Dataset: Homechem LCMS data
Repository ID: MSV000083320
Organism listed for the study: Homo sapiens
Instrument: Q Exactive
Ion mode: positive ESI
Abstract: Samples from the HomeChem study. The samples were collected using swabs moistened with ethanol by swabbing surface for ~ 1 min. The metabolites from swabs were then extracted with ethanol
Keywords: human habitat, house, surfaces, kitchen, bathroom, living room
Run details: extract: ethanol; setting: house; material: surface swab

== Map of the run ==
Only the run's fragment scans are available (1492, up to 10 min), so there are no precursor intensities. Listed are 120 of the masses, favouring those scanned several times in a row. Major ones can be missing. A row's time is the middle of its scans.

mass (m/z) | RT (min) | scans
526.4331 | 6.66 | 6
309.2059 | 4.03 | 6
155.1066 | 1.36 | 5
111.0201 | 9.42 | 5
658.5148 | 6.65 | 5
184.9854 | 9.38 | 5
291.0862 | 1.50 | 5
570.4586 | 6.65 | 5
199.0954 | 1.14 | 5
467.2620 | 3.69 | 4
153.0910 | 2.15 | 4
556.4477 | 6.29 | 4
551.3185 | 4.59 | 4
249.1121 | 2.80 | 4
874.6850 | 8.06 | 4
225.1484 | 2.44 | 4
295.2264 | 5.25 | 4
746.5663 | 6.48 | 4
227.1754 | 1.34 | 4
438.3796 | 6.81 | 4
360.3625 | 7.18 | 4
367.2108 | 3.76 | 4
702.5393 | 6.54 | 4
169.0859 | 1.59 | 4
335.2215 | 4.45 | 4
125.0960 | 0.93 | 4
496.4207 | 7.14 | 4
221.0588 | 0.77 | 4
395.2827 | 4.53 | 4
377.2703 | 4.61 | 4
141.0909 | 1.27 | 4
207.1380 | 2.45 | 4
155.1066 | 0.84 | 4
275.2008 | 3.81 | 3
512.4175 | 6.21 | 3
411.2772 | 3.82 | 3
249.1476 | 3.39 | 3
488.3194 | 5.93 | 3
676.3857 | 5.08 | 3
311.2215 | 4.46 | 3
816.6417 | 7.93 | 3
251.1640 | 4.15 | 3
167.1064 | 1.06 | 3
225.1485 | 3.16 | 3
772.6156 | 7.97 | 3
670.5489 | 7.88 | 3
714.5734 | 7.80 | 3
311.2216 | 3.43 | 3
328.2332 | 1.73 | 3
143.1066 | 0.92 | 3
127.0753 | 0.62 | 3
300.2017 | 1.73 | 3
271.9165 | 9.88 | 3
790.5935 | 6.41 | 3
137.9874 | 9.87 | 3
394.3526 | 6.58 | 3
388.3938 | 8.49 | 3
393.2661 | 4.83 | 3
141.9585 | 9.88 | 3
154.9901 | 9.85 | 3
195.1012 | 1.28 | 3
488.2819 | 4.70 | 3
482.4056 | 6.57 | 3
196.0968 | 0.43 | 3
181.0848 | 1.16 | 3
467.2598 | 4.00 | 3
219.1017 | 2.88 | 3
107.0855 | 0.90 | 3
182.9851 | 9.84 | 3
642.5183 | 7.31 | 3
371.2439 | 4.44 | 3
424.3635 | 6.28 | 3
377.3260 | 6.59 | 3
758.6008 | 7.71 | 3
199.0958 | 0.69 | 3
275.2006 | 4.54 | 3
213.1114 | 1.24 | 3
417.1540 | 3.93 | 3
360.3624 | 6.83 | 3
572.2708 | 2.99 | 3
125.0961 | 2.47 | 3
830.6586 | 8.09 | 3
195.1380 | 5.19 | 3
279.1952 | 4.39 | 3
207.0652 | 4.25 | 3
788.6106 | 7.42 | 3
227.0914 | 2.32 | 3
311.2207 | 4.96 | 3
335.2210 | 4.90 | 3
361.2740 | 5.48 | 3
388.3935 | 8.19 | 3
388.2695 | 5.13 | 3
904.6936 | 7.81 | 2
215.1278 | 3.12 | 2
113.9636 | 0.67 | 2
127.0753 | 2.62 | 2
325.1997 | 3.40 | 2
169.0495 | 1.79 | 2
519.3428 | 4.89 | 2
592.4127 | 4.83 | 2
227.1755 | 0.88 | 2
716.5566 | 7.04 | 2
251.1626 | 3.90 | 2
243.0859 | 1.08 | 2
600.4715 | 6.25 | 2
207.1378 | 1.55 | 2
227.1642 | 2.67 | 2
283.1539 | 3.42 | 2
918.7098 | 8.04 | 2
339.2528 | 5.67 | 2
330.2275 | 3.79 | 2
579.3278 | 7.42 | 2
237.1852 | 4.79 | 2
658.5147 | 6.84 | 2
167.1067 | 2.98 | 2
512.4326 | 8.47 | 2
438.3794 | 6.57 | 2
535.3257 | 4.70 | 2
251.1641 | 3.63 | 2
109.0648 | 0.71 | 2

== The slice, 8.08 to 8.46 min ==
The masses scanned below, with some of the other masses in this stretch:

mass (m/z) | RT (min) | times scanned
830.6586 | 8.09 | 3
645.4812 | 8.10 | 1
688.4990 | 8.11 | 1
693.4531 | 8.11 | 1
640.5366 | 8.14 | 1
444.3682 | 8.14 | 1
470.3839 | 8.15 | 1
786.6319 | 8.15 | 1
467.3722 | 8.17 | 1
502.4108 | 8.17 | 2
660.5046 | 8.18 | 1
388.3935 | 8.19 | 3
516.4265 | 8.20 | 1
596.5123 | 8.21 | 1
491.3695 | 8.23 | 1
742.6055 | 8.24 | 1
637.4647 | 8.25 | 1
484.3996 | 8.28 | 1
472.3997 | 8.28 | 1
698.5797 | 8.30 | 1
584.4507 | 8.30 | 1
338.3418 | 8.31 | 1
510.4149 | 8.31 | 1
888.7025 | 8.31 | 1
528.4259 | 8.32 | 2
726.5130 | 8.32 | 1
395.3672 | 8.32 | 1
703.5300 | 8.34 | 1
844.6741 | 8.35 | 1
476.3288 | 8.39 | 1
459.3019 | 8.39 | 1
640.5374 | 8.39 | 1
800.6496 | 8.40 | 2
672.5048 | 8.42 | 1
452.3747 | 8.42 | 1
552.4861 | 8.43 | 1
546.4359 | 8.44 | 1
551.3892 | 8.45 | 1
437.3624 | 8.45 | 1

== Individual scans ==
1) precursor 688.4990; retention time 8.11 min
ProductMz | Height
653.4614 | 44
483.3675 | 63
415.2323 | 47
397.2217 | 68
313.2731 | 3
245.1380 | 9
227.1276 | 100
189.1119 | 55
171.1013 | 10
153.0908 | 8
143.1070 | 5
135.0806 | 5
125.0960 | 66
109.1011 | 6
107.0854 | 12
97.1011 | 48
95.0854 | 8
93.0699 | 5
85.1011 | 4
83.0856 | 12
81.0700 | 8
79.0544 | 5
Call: Ion formula probably C37H70NO10+.
Peaks: 79.0544 = C6H7+ | 81.0700 = C6H9+ | 83.0856 = C6H11+ | 93.0699 = C7H9+ | 95.0854 = C7H11+ | 97.1011 = C7H13+ | 107.0854 = C8H11+ | 109.1011 = C8H13+ | 125.0960 = C8H13O+ | 135.0806 = C9H11O+ | 143.1070 = C8H15O2+ | 153.0908 = C9H13O2+ | 171.1013 = C9H15O3+ | 189.1119 = C9H17O4+ | 227.1276 = C12H19O4+ | 245.1380 = C12H21O5+ | 415.2323 = C21H35O8+ | 483.3675 = C28H51O6+ | 653.4614 = C37H65O9+ loss of H2O + NH3

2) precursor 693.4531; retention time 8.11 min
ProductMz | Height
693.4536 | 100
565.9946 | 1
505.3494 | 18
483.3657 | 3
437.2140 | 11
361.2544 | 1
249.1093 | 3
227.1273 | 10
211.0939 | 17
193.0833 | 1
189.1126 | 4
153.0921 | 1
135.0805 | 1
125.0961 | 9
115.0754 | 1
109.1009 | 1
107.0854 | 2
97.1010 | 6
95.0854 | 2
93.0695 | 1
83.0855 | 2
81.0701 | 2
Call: Ion formula probably C37H66NaO10+.
Peaks: 81.0701 = C6H9+ | 83.0855 = C6H11+ | 93.0695 = C7H9+ | 95.0854 = C7H11+ | 97.1010 = C7H13+ | 107.0854 = C8H11+ | 109.1009 = C8H13+ | 115.0754 = C6H11O2+ | 125.0961 = C8H13O+ | 135.0805 = C9H11O+ | 189.1126 = C9H17O4+ | 193.0833 = C9H14NaO3+ | 211.0939 = C9H16NaO4+ | 227.1273 = C12H19O4+ | 249.1093 = C12H18NaO4+ | 437.2140 = C21H34NaO8+ | 483.3657 = C26H52NaO6+ | 505.3494 = C28H50NaO6+ | 693.4536 = precursor

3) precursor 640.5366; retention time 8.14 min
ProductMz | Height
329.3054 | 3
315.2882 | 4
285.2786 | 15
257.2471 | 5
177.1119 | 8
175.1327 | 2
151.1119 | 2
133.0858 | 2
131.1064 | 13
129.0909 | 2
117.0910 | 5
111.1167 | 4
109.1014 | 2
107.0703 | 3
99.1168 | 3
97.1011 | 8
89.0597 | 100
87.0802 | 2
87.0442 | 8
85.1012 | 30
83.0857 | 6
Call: Ion C34H74NO9+, likely [M+NH4]+ of C34H70O9; structure open.
Possible structures for C34H70O9 [M+NH4]+ (probability): CCCCCCCCCCCCOCC(C)OCC(C)OCC(C)OCC(C)OCC(C)OCC(C)OCCOCCO, p=10% | other, p=90%
Peaks: 83.0857 = C6H11+ | 85.1012 = C6H13+ | 87.0442 = C4H7O2+ | 97.1011 = C7H13+ | 117.0910 = C6H13O2+ | 131.1064 = C7H15O2+ | 257.2471 = C16H33O2+ | 285.2786 = C18H37O2+ | 315.2882 = C19H39O3+

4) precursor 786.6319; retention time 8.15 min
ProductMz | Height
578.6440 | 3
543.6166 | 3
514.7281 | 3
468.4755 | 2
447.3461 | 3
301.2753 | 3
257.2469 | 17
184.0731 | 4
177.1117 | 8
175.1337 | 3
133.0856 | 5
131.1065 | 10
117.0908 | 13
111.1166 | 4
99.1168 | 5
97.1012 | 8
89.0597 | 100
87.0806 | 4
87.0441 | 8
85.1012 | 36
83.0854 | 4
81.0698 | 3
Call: Tentatively CCCCCCCCCCCCCCOCC(C)OCC(C)OCC(C)OCC(C)OCC(C)OCCOCCOCCOCCOCCOCCO or a related isomer (C41H84O12, [M+NH4]+). Class: Organooxygen compounds.
Possible structures for C41H84O12 [M+NH4]+ (probability): CCCCCCCCCCCCCCOCC(C)OCC(C)OCC(C)OCC(C)OCC(C)OCCOCCOCCOCCOCCOCCO, p=12% | other, p=88%
Peaks: 85.1012 = C6H13+ | 87.0441 = C4H7O2+ | 97.1012 = C7H13+ | 99.1168 = C7H15+ | 117.0908 = C6H13O2+ | 131.1065 = C7H15O2+ | 257.2469 = C16H33O2+

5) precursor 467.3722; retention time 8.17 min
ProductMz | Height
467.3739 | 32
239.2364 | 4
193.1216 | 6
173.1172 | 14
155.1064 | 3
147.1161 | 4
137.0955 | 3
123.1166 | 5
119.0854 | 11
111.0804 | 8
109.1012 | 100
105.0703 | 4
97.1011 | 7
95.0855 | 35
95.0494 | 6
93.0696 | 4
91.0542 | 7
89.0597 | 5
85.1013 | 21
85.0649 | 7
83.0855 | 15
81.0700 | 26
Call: Ion formula probably C28H51O5+.
Peaks: 81.0700 = C6H9+ | 83.0855 = C6H11+ | 85.0649 = C5H9O+ | 85.1013 = C6H13+ | 91.0542 = C7H7+ | 95.0494 = C6H7O+ | 95.0855 = C7H11+ | 97.1011 = C7H13+ | 105.0703 = C8H9+ | 109.1012 = C8H13+ | 111.0804 = C7H11O+ | 119.0854 = C9H11+ | 123.1166 = C9H15+ | 173.1172 = C9H17O3+ | 193.1216 = C12H17O2+ | 467.3739 = precursor

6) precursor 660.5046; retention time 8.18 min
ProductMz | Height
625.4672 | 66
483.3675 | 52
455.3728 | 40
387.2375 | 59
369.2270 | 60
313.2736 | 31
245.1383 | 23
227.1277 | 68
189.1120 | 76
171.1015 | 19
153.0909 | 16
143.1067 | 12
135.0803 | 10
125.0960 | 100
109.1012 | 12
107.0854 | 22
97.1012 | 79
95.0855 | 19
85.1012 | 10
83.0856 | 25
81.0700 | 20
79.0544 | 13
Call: Ion formula probably C36H70NO9+.
Peaks: 79.0544 = C6H7+ | 81.0700 = C6H9+ | 83.0856 = C6H11+ | 85.1012 = C6H13+ | 95.0855 = C7H11+ | 97.1012 = C7H13+ | 107.0854 = C8H11+ | 109.1012 = C8H13+ | 125.0960 = C8H13O+ | 135.0803 = C9H11O+ | 143.1067 = C8H15O2+ | 153.0909 = C9H13O2+ | 171.1015 = C9H15O3+ | 189.1120 = C9H17O4+ | 227.1277 = C12H19O4+ | 245.1383 = C12H21O5+ | 313.2736 = C19H37O3+ | 387.2375 = C20H35O7+ | 455.3728 = C27H51O5+ | 483.3675 = C28H51O6+ | 625.4672 = C36H65O8+ loss of H2O + NH3

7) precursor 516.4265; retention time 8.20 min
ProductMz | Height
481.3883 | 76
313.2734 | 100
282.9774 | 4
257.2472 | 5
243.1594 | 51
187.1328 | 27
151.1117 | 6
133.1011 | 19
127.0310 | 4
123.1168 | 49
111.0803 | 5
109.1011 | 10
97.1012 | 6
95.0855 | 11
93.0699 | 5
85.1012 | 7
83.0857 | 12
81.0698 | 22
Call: Ion formula probably C29H58NO6+.
Peaks: 81.0698 = C6H9+ | 83.0857 = C6H11+ | 85.1012 = C6H13+ | 93.0699 = C7H9+ | 95.0855 = C7H11+ | 97.1012 = C7H13+ | 109.1011 = C8H13+ | 111.0803 = C7H11O+ | 123.1168 = C9H15+ | 133.1011 = C10H13+ | 151.1117 = C10H15O+ | 187.1328 = C10H19O3+ | 243.1594 = C13H23O4+ | 257.2472 = C16H33O2+ | 313.2734 = C19H37O3+ | 481.3883 = C29H53O5+ loss of H2O + NH3

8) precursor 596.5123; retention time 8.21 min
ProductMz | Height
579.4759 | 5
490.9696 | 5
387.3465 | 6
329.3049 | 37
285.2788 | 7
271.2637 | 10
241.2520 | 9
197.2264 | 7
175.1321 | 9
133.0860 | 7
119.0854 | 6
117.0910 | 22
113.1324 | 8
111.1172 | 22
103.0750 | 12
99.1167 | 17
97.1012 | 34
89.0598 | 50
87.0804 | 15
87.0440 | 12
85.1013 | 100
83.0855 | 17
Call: Tentatively CCCCCCCCCCCCCCCOCC(C)OCC(C)OCC(C)OCCOCCOCCOCCO or a related isomer (C32H66O8, [M+NH4]+). Class: Organooxygen compounds.
Peaks: 83.0855 = C6H11+ | 85.1013 = C6H13+ | 87.0440 = C4H7O2+ | 87.0804 = C5H11O+ | 97.1012 = C7H13+ | 99.1167 = C7H15+ | 103.0750 = C5H11O2+ | 111.1172 = C8H15+ | 113.1324 = C8H17+ | 117.0910 = C6H13O2+ | 119.0854 = C9H11+ | 175.1321 = C9H19O3+ | 197.2264 = C14H29+ | 241.2520 = C16H33O+ | 271.2637 = C17H35O2+ | 285.2788 = C18H37O2+

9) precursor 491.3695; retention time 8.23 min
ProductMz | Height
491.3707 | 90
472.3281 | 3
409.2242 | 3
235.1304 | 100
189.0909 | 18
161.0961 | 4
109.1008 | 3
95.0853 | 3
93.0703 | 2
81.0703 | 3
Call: Ion formula probably C28H52NaO5+. A better scan would help confirm this.
Peaks: 189.0909 = C12H13O2+ | 235.1304 = C12H20NaO3+ | 491.3707 = precursor

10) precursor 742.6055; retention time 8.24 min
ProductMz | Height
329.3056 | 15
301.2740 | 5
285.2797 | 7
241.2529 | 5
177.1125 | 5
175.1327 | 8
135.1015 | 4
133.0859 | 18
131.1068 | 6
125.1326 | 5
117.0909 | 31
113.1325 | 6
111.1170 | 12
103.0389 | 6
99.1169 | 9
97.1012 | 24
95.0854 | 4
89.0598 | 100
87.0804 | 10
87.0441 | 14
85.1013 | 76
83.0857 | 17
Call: Ion C39H84NO11+, likely [M+NH4]+ of C39H80O11; structure open. Class: Organooxygen compounds.
Peaks: 83.0857 = C6H11+ | 85.1013 = C6H13+ | 87.0441 = C4H7O2+ | 87.0804 = C5H11O+ | 97.1012 = C7H13+ | 99.1169 = C7H15+ | 103.0389 = C4H7O3+ | 111.1170 = C8H15+ | 113.1325 = C8H17+ | 117.0909 = C6H13O2+ | 125.1326 = C9H17+ | 131.1068 = C7H15O2+ | 135.1015 = C6H15O3+ | 175.1327 = C9H19O3+ | 241.2529 = C16H33O+ | 285.2797 = C18H37O2+ | 301.2740 = C18H37O3+ | 329.3056 = C20H41O3+

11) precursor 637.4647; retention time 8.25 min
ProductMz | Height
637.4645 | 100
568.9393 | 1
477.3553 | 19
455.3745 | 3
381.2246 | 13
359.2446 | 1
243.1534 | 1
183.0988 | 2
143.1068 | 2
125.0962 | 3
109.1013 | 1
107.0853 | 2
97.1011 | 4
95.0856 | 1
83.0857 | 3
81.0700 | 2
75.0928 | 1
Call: Ion formula probably C35H66NaO8+.
Peaks: 81.0700 = C6H9+ | 83.0857 = C6H11+ | 95.0856 = C7H11+ | 97.1011 = C7H13+ | 107.0853 = C8H11+ | 109.1013 = C8H13+ | 125.0962 = C8H13O+ | 143.1068 = C8H15O2+ | 183.0988 = C8H16NaO3+ | 381.2246 = C19H34NaO6+ | 455.3745 = C27H51O5+ | 477.3553 = C27H50NaO5+ | 637.4645 = precursor

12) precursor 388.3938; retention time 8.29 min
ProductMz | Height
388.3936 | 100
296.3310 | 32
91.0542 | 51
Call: Tentatively N-Benzyldimethylstearyl ammonium, CCCCCCCCCCCCCCCCCC[N+](C)(C)Cc1ccccc1 or a related isomer (C27H50N, [M]+). Class: Benzene and substituted derivatives.
Peaks: 91.0542 = C7H7+ | 296.3310 = C20H42N+ loss of C7H8 | 388.3936 = precursor

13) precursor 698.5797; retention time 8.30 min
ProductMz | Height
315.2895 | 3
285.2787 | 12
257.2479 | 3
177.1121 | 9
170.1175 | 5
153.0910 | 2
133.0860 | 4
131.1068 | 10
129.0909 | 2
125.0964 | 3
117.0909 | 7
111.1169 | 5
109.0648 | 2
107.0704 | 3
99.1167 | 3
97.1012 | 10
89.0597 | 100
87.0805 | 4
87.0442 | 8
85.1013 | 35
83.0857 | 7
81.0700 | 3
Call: Ion C37H80NO10+, likely [M+NH4]+ of C37H76O10; structure open. Class: Organooxygen compounds.
Possible structures for C37H76O10 [M+NH4]+ (probability): CCCCCCCCCCCCCCOCC(C)OCC(C)OCC(C)OCC(C)OCC(C)OCCOCCOCCOCCO, p=10% | other, p=90%
Peaks: 83.0857 = C6H11+ | 85.1013 = C6H13+ | 87.0442 = C4H7O2+ | 97.1012 = C7H13+ | 111.1169 = C8H15+ | 117.0909 = C6H13O2+ | 131.1068 = C7H15O2+ | 170.1175 = C9H16NO2+ | 285.2787 = C18H37O2+

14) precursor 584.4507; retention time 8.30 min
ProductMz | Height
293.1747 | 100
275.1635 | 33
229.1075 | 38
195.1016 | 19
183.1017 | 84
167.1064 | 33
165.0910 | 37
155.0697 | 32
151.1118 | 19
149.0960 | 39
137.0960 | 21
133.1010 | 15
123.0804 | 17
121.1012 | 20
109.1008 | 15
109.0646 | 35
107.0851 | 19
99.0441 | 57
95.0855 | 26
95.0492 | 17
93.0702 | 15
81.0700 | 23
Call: Ion formula probably C33H62NO7+.
Peaks: 81.0700 = C6H9+ | 93.0702 = C7H9+ | 95.0492 = C6H7O+ | 95.0855 = C7H11+ | 99.0441 = C5H7O2+ | 107.0851 = C8H11+ | 109.0646 = C7H9O+ | 109.1008 = C8H13+ | 121.1012 = C9H13+ | 123.0804 = C8H11O+ | 133.1010 = C10H13+ | 137.0960 = C9H13O+ | 149.0960 = C10H13O+ | 151.1118 = C10H15O+ | 155.0697 = C8H11O3+ | 165.0910 = C10H13O2+ | 167.1064 = C10H15O2+ | 183.1017 = C10H15O3+ | 195.1016 = C11H15O3+ | 229.1075 = C11H17O5+ | 275.1635 = C17H23O3+ | 293.1747 = C17H25O4+

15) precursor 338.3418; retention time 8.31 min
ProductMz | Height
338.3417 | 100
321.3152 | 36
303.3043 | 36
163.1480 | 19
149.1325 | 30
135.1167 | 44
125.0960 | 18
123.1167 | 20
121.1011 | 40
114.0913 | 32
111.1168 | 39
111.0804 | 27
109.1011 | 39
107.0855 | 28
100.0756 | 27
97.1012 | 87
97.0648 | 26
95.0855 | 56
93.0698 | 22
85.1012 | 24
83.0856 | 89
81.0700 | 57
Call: Ion C22H44NO+, likely [M+H]+ of C22H43NO; structure open. Class: Fatty Acyls.
Peaks: 81.0700 = C6H9+ | 83.0856 = C6H11+ | 85.1012 = C6H13+ | 93.0698 = C7H9+ | 95.0855 = C7H11+ | 97.0648 = C6H9O+ | 97.1012 = C7H13+ | 100.0756 = C5H10NO+ | 107.0855 = C8H11+ | 109.1011 = C8H13+ | 111.0804 = C7H11O+ | 111.1168 = C8H15+ | 114.0913 = C6H12NO+ | 121.1011 = C9H13+ | 123.1167 = C9H15+ | 125.0960 = C8H13O+ | 135.1167 = C10H15+ | 149.1325 = C11H17+ | 163.1480 = C12H19+ | 303.3043 = C22H39+ loss of H2O + NH3 | 321.3152 = C22H41O+ loss of NH3 | 338.3417 = precursor

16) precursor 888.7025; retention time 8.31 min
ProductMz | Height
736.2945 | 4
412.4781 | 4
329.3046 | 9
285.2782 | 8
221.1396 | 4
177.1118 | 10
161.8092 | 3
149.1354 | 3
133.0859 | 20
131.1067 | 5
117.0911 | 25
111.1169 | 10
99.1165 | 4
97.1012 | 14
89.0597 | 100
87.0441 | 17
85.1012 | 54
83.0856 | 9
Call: Ion C46H98NO14+, likely [M+NH4]+ of C46H94O14; structure open.
Peaks: 83.0856 = C6H11+ | 85.1012 = C6H13+ | 87.0441 = C4H7O2+ | 89.0597 = C4H9O2+ | 97.1012 = C7H13+ | 99.1165 = C7H15+ | 111.1169 = C8H15+ | 117.0911 = C6H13O2+ | 131.1067 = C7H15O2+ | 133.0859 = C6H13O3+ | 177.1118 = C8H17O4+ | 285.2782 = C18H37O2+ | 329.3046 = C20H41O3+

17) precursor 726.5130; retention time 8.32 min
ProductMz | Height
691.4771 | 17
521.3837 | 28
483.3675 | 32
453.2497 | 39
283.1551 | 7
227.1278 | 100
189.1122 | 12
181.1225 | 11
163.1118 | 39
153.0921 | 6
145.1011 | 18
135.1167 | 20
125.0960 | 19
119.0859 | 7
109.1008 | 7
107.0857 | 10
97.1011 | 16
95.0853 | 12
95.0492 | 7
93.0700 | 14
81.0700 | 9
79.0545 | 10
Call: Ion C40H72NO10+, likely [M+NH4]+ of C40H68O10; structure open.
Peaks: 79.0545 = C6H7+ | 81.0700 = C6H9+ | 93.0700 = C7H9+ | 95.0492 = C6H7O+ | 95.0853 = C7H11+ | 97.1011 = C7H13+ | 107.0857 = C8H11+ | 109.1008 = C8H13+ | 119.0859 = C9H11+ | 125.0960 = C8H13O+ | 135.1167 = C10H15+ | 145.1011 = C11H13+ | 163.1118 = C11H15O+ | 181.1225 = C11H17O2+ | 189.1122 = C9H17O4+ | 227.1278 = C12H19O4+ | 283.1551 = C15H23O5+ | 453.2497 = C24H37O8+ | 483.3675 = C28H51O6+ | 521.3837 = C31H53O6+ | 691.4771 = C40H67O9+ loss of H2O + NH3

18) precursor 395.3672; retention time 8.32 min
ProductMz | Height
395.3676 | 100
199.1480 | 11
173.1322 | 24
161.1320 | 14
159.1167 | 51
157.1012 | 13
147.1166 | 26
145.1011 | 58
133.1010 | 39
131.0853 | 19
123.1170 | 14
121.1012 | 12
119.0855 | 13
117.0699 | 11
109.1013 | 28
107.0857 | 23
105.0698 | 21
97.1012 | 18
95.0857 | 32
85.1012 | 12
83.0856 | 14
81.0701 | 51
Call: Ion formula probably C29H47+. Class: Steroids and steroid derivatives.
Possible structures (probability): Ikshusterol, CCC(CCC(C)C1CCC2C3C(O)C=C4CC(O)CCC4(C)C3CCC12C)C(C)C as [M+H-2H2O]+, p=19% | Stigmast-4-ene-3,6-diol, CCC(CCC(C)C1CCC2C3CC(O)C4=CC(O)CCC4(C)C3CCC12C)C(C)C as [M+H-2H2O]+, p=4% | CCC(CCC(C)C1CCC2C3C=CC4=CC=CCC4(C)C3CCC12C)C(C)C as [M+H]+, p=4% | other, p=73%
Peaks: 81.0701 = C6H9+ | 83.0856 = C6H11+ | 85.1012 = C6H13+ | 95.0857 = C7H11+ | 97.1012 = C7H13+ | 105.0698 = C8H9+ | 107.0857 = C8H11+ | 109.1013 = C8H13+ | 117.0699 = C9H9+ | 119.0855 = C9H11+ | 121.1012 = C9H13+ | 123.1170 = C9H15+ | 131.0853 = C10H11+ | 133.1010 = C10H13+ | 145.1011 = C11H13+ | 147.1166 = C11H15+ | 157.1012 = C12H13+ | 159.1167 = C12H15+ | 161.1320 = C12H17+ | 173.1322 = C13H17+ | 199.1480 = C15H19+ | 395.3676 = precursor

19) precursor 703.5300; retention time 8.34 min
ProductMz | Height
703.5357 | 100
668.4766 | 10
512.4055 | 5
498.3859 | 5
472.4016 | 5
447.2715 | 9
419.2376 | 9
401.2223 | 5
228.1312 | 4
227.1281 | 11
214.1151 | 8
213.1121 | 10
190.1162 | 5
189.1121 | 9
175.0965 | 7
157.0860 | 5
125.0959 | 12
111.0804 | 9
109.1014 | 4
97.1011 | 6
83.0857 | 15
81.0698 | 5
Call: Ion formula probably C37H76NaO10+. Another ion of the same compound would help confirm this.
Peaks: 81.0698 = C6H9+ | 83.0857 = C6H11+ | 97.1011 = C7H13+ | 109.1014 = C8H13+ | 111.0804 = C7H11O+ | 125.0959 = C8H13O+ | 157.0860 = C8H13O3+ | 175.0965 = C8H15O4+ | 189.1121 = C9H17O4+ | 213.1121 = C11H17O4+ | 227.1281 = C12H19O4+ | 703.5357 = precursor

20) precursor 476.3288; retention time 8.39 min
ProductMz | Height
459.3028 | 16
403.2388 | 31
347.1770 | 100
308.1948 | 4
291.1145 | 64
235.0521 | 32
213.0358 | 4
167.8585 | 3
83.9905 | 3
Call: Tentatively bis(2,4-ditert-butylphenyl) hydrogen phosphite, CC(C)(C)c1ccc(OP(O)Oc2ccc(C(C)(C)C)cc2C(C)(C)C)c(C(C)(C)C)c1 (C28H43O3P, [M+NH4]+). Class: Benzene and substituted derivatives.
Possible structures for C28H43O3P [M+NH4]+ (probability): bis(2,4-ditert-butylphenyl) hydrogen phosphite, CC(C)(C)c1ccc(OP(O)Oc2ccc(C(C)(C)C)cc2C(C)(C)C)c(C(C)(C)C)c1, p=57% | other, p=43%
Peaks: 235.0521 = C12H12O3P+ | 291.1145 = C16H20O3P+ | 347.1770 = C20H28O3P+ | 403.2388 = C24H36O3P+ loss of C4H11N | 459.3028 = C28H44O3P+ loss of NH3

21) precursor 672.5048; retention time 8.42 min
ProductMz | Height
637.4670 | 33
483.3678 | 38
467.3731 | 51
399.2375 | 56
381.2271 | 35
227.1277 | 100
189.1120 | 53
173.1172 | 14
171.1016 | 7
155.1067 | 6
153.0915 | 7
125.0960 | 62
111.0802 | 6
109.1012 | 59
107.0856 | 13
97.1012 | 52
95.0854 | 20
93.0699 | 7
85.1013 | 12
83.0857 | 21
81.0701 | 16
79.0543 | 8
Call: Ion formula probably C37H70NO9+.
Peaks: 79.0543 = C6H7+ | 81.0701 = C6H9+ | 83.0857 = C6H11+ | 85.1013 = C6H13+ | 93.0699 = C7H9+ | 95.0854 = C7H11+ | 97.1012 = C7H13+ | 107.0856 = C8H11+ | 109.1012 = C8H13+ | 111.0802 = C7H11O+ | 125.0960 = C8H13O+ | 153.0915 = C9H13O2+ | 155.1067 = C9H15O2+ | 171.1016 = C9H15O3+ | 173.1172 = C9H17O3+ | 189.1120 = C9H17O4+ | 227.1277 = C12H19O4+ | 399.2375 = C21H35O7+ | 467.3731 = C28H51O5+ | 483.3678 = C28H51O6+ | 637.4670 = C37H65O8+ loss of H2O + NH3

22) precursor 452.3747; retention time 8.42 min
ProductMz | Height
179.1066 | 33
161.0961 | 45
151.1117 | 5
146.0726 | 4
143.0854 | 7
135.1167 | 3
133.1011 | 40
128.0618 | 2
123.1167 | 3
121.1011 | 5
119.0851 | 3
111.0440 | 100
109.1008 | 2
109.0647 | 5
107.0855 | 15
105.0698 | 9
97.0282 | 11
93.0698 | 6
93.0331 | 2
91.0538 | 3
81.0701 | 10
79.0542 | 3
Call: Ion formula probably C27H50NO4+.
Peaks: 81.0701 = C6H9+ | 93.0698 = C7H9+ | 97.0282 = C5H5O2+ | 105.0698 = C8H9+ | 107.0855 = C8H11+ | 109.0647 = C7H9O+ | 111.0440 = C6H7O2+ | 121.1011 = C9H13+ | 133.1011 = C10H13+ | 143.0854 = C11H11+ | 151.1117 = C10H15O+ | 161.0961 = C11H13O+ | 179.1066 = C11H15O2+

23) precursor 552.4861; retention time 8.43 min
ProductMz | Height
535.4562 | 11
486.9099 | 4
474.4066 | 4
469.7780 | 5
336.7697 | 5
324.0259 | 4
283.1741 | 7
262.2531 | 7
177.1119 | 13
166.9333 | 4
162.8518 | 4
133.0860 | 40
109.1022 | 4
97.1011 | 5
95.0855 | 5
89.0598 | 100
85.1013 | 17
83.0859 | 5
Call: Tentatively CCCCCCCCCCCCCCCCCCOCCOCCOCCOCCOCCOCCO or a related isomer (C30H62O7, [M+NH4]+). Class: Organooxygen compounds.
Peaks: 83.0859 = C6H11+ | 85.1013 = C6H13+ | 95.0855 = C7H11+ | 97.1011 = C7H13+ | 262.2531 = C18H32N+ | 283.1741 = C12H27O7+ | 535.4562 = C30H63O7+ loss of NH3

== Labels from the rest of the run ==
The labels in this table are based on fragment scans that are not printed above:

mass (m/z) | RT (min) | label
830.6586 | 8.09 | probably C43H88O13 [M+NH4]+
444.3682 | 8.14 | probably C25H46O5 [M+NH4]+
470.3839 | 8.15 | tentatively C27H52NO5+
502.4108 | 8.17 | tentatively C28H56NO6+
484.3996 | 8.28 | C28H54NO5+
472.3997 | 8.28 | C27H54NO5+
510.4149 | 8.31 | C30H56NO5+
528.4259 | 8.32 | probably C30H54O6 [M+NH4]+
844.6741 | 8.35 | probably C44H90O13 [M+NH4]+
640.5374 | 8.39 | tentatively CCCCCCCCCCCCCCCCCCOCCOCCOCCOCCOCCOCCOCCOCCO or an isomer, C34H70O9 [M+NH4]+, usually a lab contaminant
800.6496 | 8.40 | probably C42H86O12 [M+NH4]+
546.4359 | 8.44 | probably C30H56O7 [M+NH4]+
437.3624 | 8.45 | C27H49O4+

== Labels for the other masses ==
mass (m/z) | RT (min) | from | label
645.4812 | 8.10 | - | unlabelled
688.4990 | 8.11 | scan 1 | tentatively C37H70NO10+
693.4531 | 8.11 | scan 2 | tentatively C37H66NaO10+
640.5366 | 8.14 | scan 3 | probably C34H70O9 [M+NH4]+
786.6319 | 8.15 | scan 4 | tentatively CCCCCCCCCCCCCCOCC(C)OCC(C)OCC(C)OCC(C)OCC(C)OCCOCCOCCOCCOCCOCCO or an isomer, C41H84O12 [M+NH4]+, usually a lab contaminant
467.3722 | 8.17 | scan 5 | tentatively C28H51O5+
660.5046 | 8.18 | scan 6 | tentatively C36H70NO9+
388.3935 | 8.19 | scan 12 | tentatively N-Benzyldimethylstearyl ammonium or an isomer, C27H50N [M]+, usually a lab contaminant
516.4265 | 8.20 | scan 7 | tentatively C29H58NO6+
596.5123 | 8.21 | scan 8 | tentatively CCCCCCCCCCCCCCCOCC(C)OCC(C)OCC(C)OCCOCCOCCOCCO or an isomer, C32H66O8 [M+NH4]+, usually a lab contaminant
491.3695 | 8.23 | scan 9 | tentatively C28H52NaO5+
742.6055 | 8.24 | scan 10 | probably C39H80O11 [M+NH4]+
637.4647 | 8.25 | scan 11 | tentatively C35H66NaO8+
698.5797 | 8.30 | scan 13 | probably C37H76O10 [M+NH4]+
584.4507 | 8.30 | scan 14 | tentatively C33H62NO7+
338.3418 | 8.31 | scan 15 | probably C22H43NO [M+H]+
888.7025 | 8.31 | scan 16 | probably C46H94O14 [M+NH4]+
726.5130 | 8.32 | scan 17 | probably C40H68O10 [M+NH4]+
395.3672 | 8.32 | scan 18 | tentatively C29H47+
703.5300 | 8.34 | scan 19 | tentatively C37H76NaO10+
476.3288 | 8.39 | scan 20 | tentatively bis(2,4-ditert-butylphenyl) hydrogen phosphite, C28H43O3P [M+NH4]+, usually a lab contaminant
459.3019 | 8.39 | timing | probably [M+H]+ of the molecule that gives 476.3288 (C28H43O3P), usually a lab contaminant
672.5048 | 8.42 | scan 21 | tentatively C37H70NO9+
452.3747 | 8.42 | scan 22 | tentatively C27H50NO4+
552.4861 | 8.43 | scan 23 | tentatively CCCCCCCCCCCCCCCCCCOCCOCCOCCOCCOCCOCCO or an isomer, C30H62O7 [M+NH4]+, usually a lab contaminant
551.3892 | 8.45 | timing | probably [M+Na]+ of the molecule that gives 546.4359 (C30H56O7)

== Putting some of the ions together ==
- At 8.39 min, 2 masses probably come from one molecule, tentatively bis(2,4-ditert-butylphenyl) hydrogen phosphite (C28H43O3P), usually a lab contaminant: 476.3288 [M+NH4]+ and 459.3019 [M+H]+.
- At 8.44 min, 2 masses probably come from one molecule, C30H56O7: 546.4359 [M+NH4]+ and 551.3892 [M+Na]+.